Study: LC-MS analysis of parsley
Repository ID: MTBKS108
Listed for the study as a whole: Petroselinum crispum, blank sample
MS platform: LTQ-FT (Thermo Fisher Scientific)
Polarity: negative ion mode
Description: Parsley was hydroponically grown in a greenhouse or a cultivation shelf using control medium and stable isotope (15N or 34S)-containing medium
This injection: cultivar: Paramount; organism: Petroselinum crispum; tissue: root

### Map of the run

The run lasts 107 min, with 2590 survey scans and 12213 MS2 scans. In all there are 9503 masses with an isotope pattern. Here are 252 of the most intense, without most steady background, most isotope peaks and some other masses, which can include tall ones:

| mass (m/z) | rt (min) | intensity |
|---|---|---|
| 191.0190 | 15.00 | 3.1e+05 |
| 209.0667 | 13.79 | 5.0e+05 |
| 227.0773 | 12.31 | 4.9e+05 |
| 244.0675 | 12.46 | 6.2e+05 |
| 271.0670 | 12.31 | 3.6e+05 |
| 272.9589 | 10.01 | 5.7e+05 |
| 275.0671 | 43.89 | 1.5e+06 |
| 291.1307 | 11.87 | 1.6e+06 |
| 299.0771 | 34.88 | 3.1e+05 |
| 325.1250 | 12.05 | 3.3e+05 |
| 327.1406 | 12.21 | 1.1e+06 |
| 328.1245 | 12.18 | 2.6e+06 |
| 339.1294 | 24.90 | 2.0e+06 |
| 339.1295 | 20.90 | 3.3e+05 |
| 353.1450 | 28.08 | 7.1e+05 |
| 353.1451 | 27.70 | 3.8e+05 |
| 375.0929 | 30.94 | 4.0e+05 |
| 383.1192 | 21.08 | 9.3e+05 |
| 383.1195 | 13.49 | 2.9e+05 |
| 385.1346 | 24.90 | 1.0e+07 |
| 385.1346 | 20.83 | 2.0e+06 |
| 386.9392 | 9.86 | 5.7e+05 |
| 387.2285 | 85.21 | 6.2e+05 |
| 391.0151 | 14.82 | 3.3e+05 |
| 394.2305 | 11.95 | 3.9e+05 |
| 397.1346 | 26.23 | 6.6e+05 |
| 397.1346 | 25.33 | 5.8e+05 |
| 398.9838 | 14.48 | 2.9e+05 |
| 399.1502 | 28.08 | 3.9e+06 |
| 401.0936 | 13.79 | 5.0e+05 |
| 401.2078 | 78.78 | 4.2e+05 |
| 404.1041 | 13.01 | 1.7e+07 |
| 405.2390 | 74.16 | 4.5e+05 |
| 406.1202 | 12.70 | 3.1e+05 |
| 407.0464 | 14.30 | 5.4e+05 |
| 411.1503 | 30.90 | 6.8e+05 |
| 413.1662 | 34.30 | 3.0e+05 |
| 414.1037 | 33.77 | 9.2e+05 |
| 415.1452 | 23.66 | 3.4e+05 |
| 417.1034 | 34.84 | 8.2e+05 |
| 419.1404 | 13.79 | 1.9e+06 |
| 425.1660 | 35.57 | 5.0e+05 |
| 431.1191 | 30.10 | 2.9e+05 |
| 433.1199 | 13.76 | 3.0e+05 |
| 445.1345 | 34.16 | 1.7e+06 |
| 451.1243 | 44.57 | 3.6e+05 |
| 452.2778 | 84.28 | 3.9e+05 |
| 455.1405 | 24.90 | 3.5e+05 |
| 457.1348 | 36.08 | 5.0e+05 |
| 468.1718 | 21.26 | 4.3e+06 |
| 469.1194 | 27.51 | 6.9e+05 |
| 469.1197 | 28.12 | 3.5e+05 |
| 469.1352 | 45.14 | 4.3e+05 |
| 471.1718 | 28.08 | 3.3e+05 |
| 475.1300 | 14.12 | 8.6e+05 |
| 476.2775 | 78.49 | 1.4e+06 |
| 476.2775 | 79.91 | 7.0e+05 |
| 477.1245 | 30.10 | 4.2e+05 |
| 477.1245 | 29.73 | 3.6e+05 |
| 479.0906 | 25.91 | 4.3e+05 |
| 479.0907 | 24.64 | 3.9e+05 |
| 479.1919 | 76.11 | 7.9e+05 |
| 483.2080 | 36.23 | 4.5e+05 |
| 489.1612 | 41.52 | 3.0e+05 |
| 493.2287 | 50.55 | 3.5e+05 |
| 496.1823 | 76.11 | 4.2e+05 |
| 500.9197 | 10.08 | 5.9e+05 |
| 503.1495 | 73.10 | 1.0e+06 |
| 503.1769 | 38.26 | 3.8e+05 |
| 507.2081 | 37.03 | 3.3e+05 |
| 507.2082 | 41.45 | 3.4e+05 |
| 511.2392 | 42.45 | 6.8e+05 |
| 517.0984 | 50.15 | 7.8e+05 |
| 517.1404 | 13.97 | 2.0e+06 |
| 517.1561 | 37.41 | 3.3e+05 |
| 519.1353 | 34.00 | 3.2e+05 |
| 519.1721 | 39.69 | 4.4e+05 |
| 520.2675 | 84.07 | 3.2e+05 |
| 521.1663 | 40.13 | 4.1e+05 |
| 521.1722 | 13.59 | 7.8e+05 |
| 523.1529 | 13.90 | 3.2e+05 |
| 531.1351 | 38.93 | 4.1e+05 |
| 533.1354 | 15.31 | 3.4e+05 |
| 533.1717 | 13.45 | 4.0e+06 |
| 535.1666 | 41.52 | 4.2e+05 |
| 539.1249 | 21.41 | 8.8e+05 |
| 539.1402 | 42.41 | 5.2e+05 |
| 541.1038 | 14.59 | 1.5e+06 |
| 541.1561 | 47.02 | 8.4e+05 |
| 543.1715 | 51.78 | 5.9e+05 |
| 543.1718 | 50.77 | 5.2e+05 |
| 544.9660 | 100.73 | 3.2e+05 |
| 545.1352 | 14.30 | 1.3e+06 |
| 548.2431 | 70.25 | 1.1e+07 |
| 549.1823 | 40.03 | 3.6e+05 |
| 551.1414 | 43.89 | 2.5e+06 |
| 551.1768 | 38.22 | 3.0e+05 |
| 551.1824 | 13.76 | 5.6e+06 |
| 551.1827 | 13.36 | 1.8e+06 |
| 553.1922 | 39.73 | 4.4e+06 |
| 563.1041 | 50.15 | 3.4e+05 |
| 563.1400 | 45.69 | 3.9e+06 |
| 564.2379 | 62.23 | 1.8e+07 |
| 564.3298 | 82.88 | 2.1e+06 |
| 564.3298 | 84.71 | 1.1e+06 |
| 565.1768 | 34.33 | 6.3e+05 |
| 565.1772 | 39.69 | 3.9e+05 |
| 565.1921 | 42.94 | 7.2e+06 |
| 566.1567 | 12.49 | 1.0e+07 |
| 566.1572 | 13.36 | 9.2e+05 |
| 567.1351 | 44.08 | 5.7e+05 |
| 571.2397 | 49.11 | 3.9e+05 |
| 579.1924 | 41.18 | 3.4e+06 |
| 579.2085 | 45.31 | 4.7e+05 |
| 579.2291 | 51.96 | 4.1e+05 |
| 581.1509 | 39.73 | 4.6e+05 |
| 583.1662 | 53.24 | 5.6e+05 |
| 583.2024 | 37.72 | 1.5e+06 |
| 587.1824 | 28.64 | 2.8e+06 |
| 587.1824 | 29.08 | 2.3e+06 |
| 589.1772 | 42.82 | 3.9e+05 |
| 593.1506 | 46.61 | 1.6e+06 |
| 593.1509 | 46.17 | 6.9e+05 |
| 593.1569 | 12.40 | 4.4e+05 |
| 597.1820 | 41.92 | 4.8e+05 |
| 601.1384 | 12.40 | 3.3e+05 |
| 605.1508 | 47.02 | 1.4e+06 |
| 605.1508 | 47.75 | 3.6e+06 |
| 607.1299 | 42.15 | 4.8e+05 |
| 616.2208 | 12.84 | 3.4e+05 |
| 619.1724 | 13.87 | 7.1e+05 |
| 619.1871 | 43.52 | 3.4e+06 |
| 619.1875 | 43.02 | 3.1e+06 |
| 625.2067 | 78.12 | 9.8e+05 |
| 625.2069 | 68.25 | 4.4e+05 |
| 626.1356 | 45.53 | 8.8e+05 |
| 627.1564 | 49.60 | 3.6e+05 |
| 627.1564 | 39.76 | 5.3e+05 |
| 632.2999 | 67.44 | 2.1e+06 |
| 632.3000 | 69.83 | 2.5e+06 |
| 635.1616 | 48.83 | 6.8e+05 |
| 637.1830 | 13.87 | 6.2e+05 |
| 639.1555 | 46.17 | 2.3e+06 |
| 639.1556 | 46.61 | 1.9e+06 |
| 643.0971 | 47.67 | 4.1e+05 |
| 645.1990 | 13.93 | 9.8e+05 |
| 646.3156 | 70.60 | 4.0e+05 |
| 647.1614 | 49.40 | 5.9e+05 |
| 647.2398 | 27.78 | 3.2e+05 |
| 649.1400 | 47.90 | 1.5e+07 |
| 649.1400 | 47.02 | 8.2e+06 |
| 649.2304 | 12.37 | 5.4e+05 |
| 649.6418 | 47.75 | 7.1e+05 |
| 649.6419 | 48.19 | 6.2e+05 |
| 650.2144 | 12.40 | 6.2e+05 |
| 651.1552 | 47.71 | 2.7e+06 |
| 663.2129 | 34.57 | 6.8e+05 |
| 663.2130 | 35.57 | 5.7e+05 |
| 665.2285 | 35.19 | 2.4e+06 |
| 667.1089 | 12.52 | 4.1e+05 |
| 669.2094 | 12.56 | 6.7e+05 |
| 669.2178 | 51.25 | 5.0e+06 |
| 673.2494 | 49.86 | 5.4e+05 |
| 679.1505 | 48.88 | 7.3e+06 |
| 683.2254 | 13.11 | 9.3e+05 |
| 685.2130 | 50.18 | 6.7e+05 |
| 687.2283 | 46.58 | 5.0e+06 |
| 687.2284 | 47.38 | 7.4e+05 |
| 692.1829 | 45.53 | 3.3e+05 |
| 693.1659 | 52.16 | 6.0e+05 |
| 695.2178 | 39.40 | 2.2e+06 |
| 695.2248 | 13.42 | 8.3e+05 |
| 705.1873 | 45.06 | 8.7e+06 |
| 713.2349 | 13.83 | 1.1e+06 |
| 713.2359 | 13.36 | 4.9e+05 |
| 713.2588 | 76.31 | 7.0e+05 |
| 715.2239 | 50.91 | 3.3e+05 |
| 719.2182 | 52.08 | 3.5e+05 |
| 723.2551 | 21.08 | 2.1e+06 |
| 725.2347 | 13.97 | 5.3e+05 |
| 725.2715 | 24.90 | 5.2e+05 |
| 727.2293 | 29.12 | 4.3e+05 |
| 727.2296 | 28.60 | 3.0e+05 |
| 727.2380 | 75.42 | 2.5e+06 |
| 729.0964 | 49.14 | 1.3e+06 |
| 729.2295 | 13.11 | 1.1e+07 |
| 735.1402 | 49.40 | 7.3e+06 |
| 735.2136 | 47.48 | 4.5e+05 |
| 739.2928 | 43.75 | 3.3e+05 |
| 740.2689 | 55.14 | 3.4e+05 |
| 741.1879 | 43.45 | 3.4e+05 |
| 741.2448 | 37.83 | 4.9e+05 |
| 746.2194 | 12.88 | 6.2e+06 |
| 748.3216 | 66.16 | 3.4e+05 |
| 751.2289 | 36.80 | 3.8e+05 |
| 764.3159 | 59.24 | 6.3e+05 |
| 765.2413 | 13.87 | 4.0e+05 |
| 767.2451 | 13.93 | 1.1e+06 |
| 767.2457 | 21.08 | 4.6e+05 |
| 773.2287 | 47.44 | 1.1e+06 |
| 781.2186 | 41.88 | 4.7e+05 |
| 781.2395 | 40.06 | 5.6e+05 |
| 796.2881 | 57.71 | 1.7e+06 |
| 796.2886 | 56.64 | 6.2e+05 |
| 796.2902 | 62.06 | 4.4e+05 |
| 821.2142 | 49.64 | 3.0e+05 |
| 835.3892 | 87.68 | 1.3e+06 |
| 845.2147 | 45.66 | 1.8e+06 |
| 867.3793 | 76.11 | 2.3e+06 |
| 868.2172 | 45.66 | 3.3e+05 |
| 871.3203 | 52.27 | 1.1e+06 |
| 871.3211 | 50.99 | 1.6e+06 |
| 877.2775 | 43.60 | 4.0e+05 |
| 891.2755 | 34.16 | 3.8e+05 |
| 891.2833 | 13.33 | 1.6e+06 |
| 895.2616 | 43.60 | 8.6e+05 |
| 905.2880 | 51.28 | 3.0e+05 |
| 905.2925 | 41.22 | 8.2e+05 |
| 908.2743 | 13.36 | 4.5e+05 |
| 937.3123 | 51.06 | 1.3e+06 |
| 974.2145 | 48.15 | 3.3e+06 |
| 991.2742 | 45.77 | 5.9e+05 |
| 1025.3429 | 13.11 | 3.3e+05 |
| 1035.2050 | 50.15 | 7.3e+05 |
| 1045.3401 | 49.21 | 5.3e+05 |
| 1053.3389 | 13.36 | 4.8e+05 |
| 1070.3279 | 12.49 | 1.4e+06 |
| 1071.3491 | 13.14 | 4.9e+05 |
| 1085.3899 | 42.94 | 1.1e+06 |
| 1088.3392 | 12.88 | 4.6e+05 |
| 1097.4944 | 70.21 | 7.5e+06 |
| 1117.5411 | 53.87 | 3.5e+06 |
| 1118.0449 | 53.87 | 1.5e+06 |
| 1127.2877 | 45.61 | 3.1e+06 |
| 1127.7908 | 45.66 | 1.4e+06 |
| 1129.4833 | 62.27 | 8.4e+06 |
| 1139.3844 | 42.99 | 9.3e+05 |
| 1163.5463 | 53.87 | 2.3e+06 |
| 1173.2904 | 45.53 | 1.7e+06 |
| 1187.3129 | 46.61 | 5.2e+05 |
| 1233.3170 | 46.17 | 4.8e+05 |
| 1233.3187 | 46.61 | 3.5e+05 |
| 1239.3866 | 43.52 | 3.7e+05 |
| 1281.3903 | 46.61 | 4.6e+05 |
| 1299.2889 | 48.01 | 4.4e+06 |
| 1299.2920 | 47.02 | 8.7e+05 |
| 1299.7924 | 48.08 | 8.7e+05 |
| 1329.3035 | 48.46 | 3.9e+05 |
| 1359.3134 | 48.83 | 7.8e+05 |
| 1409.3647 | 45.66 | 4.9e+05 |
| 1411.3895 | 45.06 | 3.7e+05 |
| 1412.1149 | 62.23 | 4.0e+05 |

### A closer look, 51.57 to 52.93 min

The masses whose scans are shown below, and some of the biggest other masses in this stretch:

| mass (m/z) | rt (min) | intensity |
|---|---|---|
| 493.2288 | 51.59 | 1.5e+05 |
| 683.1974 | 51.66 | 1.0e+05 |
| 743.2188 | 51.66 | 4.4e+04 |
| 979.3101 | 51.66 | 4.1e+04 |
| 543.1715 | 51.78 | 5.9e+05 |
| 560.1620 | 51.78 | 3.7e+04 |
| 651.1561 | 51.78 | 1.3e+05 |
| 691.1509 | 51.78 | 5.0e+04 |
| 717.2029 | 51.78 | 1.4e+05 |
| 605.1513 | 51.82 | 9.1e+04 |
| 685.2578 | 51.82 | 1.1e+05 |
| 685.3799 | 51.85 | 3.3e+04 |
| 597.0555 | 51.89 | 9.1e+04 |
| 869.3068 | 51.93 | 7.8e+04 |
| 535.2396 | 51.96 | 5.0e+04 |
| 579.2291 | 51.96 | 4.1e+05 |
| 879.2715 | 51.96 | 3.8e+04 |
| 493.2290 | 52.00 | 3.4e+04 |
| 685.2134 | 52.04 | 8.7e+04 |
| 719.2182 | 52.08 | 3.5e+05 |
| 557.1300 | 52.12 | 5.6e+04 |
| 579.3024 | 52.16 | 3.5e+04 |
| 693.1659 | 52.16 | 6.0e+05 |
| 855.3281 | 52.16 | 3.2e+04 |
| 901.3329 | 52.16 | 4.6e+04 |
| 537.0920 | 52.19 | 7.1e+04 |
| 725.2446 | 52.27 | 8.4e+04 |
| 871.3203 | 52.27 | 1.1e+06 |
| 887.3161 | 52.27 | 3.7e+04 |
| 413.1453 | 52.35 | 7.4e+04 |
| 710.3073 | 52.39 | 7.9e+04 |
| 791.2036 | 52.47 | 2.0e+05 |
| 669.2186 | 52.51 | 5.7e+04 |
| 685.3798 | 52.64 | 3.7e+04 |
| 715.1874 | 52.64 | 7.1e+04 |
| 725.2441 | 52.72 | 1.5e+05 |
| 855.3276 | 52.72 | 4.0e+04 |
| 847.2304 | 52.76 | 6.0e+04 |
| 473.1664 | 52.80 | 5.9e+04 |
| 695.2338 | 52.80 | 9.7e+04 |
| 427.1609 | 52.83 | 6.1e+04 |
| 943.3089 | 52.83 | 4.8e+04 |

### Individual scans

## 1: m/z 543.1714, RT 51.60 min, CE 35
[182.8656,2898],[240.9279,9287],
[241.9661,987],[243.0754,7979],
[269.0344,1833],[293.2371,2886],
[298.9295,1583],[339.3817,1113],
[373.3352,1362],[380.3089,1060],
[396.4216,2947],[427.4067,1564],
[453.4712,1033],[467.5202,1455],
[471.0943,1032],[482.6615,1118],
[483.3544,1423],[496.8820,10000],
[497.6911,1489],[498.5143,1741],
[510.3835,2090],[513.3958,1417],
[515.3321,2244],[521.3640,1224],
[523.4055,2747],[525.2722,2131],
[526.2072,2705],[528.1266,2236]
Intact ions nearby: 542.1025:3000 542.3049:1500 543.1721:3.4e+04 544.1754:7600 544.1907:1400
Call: Ion formula probably C24H31O14-. This scan alone may not settle the call. Much of the strong signal is not assigned to this ion.

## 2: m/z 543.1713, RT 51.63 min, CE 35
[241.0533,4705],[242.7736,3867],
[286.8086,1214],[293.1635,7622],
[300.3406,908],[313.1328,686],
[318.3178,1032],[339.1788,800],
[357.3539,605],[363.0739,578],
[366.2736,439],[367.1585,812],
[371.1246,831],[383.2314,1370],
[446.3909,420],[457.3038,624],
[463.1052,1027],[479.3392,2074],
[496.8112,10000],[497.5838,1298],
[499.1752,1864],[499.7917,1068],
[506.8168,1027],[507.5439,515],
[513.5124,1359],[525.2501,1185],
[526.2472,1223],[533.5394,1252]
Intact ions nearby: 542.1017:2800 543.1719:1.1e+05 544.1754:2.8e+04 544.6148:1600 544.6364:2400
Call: Ion formula probably C24H31O14-. This scan alone may not settle the call. Much of the strong signal is not assigned to this ion.

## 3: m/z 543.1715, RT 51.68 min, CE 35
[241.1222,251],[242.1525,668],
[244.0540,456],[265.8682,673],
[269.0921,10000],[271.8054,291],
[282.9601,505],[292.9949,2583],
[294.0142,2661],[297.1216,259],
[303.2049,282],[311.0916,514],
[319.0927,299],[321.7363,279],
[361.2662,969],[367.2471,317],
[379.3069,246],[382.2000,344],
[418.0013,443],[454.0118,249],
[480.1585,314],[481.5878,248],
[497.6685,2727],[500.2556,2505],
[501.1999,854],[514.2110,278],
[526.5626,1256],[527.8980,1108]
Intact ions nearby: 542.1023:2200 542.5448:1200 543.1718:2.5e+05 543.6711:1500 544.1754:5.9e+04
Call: Ion formula probably C24H31O14-. This scan alone may not settle the call. Much of the strong signal is not assigned to this ion.

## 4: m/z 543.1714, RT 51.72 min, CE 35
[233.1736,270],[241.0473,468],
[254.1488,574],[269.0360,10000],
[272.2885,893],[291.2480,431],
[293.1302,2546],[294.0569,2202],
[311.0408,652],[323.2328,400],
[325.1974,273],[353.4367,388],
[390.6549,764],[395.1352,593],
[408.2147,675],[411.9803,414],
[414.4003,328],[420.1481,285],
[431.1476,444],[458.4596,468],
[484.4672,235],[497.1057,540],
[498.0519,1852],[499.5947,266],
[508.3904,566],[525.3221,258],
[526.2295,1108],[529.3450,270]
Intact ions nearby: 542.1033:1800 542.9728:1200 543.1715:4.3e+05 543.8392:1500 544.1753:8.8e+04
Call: Ion formula probably C24H31O14-. This scan alone may not settle the call. Much of the strong signal is not assigned to this ion.

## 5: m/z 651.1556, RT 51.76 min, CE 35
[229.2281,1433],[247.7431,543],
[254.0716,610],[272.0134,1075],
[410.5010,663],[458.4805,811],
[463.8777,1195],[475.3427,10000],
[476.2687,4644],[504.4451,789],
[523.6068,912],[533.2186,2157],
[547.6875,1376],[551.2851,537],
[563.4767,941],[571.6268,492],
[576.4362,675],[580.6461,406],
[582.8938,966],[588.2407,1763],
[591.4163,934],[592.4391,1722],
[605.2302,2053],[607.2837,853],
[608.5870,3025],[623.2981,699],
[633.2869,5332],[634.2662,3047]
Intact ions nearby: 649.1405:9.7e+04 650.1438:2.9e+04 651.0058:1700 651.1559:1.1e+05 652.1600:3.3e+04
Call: Ion formula probably C29H31O17-. This ion alone may not settle the call. Much of the strong signal is not assigned to this ion.

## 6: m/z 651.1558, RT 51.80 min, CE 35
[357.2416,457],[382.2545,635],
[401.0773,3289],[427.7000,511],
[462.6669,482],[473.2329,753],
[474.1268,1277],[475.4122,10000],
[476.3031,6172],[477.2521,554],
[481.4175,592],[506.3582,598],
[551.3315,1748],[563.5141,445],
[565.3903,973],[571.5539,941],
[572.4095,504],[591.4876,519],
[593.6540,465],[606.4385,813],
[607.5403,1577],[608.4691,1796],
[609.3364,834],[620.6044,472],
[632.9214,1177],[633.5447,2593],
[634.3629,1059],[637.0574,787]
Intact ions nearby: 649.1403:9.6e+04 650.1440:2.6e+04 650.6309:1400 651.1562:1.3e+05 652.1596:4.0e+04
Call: Ion formula probably C29H31O17-. Much of the strong signal is not assigned to this ion.

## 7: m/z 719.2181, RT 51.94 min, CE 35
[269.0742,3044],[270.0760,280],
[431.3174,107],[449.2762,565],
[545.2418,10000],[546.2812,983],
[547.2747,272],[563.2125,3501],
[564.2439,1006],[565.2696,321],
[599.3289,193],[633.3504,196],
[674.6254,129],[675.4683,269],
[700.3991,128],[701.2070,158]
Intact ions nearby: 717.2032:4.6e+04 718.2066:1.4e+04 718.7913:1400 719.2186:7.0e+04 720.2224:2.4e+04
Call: Ion formula probably C34H39O17-. This scan alone may not settle the call.

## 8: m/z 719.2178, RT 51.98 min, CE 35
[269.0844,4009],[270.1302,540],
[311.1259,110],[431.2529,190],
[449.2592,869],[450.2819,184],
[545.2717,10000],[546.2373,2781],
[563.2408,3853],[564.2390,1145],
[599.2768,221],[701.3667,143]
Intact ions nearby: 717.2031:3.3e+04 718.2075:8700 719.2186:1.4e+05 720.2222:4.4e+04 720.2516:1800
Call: Ion formula probably C34H39O17-. This scan alone may not settle the call. Much of the strong signal is not assigned to this ion.

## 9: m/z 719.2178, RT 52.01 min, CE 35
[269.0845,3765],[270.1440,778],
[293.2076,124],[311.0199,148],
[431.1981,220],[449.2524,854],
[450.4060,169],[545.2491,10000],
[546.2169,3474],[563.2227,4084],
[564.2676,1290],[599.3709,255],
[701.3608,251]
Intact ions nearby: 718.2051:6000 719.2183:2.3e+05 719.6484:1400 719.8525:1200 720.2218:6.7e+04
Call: Ion formula probably C34H39O17-. This scan alone may not settle the call.

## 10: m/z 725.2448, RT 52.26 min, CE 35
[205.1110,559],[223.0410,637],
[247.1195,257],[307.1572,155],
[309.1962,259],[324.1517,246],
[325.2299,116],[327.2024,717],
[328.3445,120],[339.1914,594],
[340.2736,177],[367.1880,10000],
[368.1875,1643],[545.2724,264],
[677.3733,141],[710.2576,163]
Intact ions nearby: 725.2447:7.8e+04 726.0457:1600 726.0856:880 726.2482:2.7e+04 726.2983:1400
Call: Formula candidates: C29H47N2O15P2- 0.19. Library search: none.

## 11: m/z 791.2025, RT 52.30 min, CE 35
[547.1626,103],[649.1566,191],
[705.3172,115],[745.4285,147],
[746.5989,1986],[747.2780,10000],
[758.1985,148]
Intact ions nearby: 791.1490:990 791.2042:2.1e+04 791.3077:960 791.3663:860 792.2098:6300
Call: Ion formula probably C36H39O20-. This scan alone may not settle the call. Much of the strong signal is not assigned to this ion.

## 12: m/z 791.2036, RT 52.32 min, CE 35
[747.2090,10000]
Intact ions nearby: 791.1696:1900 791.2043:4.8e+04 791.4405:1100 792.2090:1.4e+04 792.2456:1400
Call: Ion formula probably C36H39O20-. This scan alone may not settle the call.

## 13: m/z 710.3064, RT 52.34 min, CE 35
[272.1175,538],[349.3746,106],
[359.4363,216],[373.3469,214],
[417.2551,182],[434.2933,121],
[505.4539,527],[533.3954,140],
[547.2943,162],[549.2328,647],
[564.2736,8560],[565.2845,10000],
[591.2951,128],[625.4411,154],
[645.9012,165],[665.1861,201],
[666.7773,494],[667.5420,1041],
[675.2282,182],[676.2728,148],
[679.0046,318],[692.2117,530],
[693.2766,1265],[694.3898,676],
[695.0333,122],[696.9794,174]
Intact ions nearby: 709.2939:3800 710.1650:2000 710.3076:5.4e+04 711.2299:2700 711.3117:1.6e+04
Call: Formula candidates: C34H49ClN3O11- 0.12. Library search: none.

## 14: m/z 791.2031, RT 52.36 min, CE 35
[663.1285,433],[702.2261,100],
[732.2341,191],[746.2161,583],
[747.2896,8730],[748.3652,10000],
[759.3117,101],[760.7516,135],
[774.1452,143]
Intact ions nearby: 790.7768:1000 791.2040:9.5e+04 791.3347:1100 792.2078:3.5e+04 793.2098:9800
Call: Ion formula probably C36H39O20-. This scan alone may not settle the call. Much of the strong signal is not assigned to this ion.

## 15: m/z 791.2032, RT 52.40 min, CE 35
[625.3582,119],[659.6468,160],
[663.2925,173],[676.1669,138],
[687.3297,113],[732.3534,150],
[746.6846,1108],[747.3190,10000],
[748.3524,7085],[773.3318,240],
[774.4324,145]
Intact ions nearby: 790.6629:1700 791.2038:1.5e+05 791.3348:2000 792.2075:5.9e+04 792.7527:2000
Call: Ion formula probably C36H39O20-. This scan alone may not settle the call. Much of the strong signal is not assigned to this ion.

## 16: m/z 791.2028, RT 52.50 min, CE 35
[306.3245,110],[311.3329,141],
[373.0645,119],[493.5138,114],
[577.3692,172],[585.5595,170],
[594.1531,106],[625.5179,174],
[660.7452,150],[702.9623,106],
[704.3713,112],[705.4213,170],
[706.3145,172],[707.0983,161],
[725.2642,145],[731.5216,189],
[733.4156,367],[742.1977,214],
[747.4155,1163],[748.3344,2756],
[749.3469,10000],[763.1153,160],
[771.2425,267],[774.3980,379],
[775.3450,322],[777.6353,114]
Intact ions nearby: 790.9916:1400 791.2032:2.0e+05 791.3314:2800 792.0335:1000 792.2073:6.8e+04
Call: Ion formula probably C36H39O20-. This scan alone may not settle the call. Much of the strong signal is not assigned to this ion.

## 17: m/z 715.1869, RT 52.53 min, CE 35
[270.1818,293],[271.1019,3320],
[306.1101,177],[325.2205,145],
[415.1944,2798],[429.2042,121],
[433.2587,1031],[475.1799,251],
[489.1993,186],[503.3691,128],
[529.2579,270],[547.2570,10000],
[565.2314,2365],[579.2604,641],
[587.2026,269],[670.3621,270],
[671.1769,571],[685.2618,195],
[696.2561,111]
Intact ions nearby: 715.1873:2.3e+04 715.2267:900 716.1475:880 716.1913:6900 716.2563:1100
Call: Ion formula probably C34H35O17-. This scan alone may not settle the call. Much of the strong signal is not assigned to this ion.

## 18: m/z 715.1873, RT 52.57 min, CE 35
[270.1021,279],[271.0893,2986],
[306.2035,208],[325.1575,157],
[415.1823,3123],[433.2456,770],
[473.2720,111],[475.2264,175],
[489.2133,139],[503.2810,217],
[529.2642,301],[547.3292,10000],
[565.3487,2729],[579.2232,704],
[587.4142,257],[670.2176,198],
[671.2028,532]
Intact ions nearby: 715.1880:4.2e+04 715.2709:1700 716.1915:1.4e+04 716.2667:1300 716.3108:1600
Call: Ion formula probably C34H35O17-. This scan alone may not settle the call. Much of the strong signal is not assigned to this ion.

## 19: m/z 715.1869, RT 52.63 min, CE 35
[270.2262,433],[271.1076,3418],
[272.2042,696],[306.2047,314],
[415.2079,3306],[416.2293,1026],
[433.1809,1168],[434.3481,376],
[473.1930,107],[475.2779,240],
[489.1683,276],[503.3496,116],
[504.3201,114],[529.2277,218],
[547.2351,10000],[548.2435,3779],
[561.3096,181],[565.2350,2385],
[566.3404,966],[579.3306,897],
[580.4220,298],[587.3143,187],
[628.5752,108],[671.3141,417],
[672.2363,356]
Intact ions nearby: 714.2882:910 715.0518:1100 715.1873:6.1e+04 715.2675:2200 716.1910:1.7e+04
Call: Ion formula probably C34H35O17-. This scan alone may not settle the call.

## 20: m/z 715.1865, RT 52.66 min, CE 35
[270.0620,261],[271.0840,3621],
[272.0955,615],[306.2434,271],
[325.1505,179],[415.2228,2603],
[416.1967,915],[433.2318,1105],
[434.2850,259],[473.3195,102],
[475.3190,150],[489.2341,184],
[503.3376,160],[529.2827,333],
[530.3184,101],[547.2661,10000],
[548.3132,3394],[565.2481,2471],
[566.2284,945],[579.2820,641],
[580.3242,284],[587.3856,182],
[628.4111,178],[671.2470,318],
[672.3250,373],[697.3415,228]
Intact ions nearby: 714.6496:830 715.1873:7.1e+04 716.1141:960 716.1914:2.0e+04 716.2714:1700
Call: Ion formula probably C34H35O17-. This scan alone may not settle the call. Much of the strong signal is not assigned to this ion.

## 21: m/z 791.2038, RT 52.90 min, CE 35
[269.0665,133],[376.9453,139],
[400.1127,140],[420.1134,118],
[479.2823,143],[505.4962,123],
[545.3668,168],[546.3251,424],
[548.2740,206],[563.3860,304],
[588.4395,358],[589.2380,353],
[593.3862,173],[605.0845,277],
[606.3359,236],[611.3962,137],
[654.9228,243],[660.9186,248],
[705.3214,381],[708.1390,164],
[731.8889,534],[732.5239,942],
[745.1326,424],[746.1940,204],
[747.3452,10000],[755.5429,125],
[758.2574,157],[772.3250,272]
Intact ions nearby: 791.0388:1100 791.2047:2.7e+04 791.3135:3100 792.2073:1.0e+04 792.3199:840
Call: Ion formula probably C36H39O20-. Much of the strong signal is not assigned to this ion.

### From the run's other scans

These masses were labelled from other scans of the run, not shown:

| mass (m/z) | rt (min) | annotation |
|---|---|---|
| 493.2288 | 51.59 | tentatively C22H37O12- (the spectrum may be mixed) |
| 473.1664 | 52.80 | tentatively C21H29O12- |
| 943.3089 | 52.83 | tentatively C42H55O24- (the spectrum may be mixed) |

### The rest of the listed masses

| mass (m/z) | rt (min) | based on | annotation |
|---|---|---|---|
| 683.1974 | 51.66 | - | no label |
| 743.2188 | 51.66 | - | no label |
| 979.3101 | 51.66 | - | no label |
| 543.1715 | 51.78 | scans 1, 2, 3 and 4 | tentatively C24H31O14- (the spectrum may be mixed) |
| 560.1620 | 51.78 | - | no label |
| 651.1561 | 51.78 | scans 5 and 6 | tentatively C29H31O17- (the spectrum may be mixed) |
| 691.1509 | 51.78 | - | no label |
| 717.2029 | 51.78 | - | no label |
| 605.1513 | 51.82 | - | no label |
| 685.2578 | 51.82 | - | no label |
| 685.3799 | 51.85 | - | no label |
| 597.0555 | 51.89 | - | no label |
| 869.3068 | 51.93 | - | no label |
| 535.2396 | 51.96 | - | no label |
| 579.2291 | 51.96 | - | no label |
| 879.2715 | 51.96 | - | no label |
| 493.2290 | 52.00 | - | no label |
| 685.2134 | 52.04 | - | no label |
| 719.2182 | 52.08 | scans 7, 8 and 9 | tentatively C34H39O17- |
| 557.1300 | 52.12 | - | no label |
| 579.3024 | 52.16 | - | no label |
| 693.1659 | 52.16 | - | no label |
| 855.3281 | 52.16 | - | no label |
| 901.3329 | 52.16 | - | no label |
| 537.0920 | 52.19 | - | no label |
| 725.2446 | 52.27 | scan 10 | no label |
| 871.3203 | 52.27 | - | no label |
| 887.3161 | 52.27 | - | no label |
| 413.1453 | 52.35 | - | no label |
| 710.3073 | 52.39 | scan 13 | no label |
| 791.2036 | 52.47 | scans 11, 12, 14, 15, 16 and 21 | tentatively C36H39O20- (the spectrum may be mixed) |
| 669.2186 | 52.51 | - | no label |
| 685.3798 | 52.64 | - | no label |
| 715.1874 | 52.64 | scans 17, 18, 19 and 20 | tentatively C34H35O17- (the spectrum may be mixed) |
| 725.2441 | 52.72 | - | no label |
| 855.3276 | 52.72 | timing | probably [2M-H]- of the molecule that gives 473.1664 (tentatively C20H28O10) |
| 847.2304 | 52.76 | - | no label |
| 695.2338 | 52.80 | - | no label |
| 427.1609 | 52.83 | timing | probably [M-H]- of the molecule that gives 473.1664 (tentatively C20H28O10) |

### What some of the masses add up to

- At 52.80 min, 3 masses probably come from one molecule, C20H28O10: 473.1664 [M+HCOO]-, 427.1609 [M-H]- and 855.3276 [2M-H]-.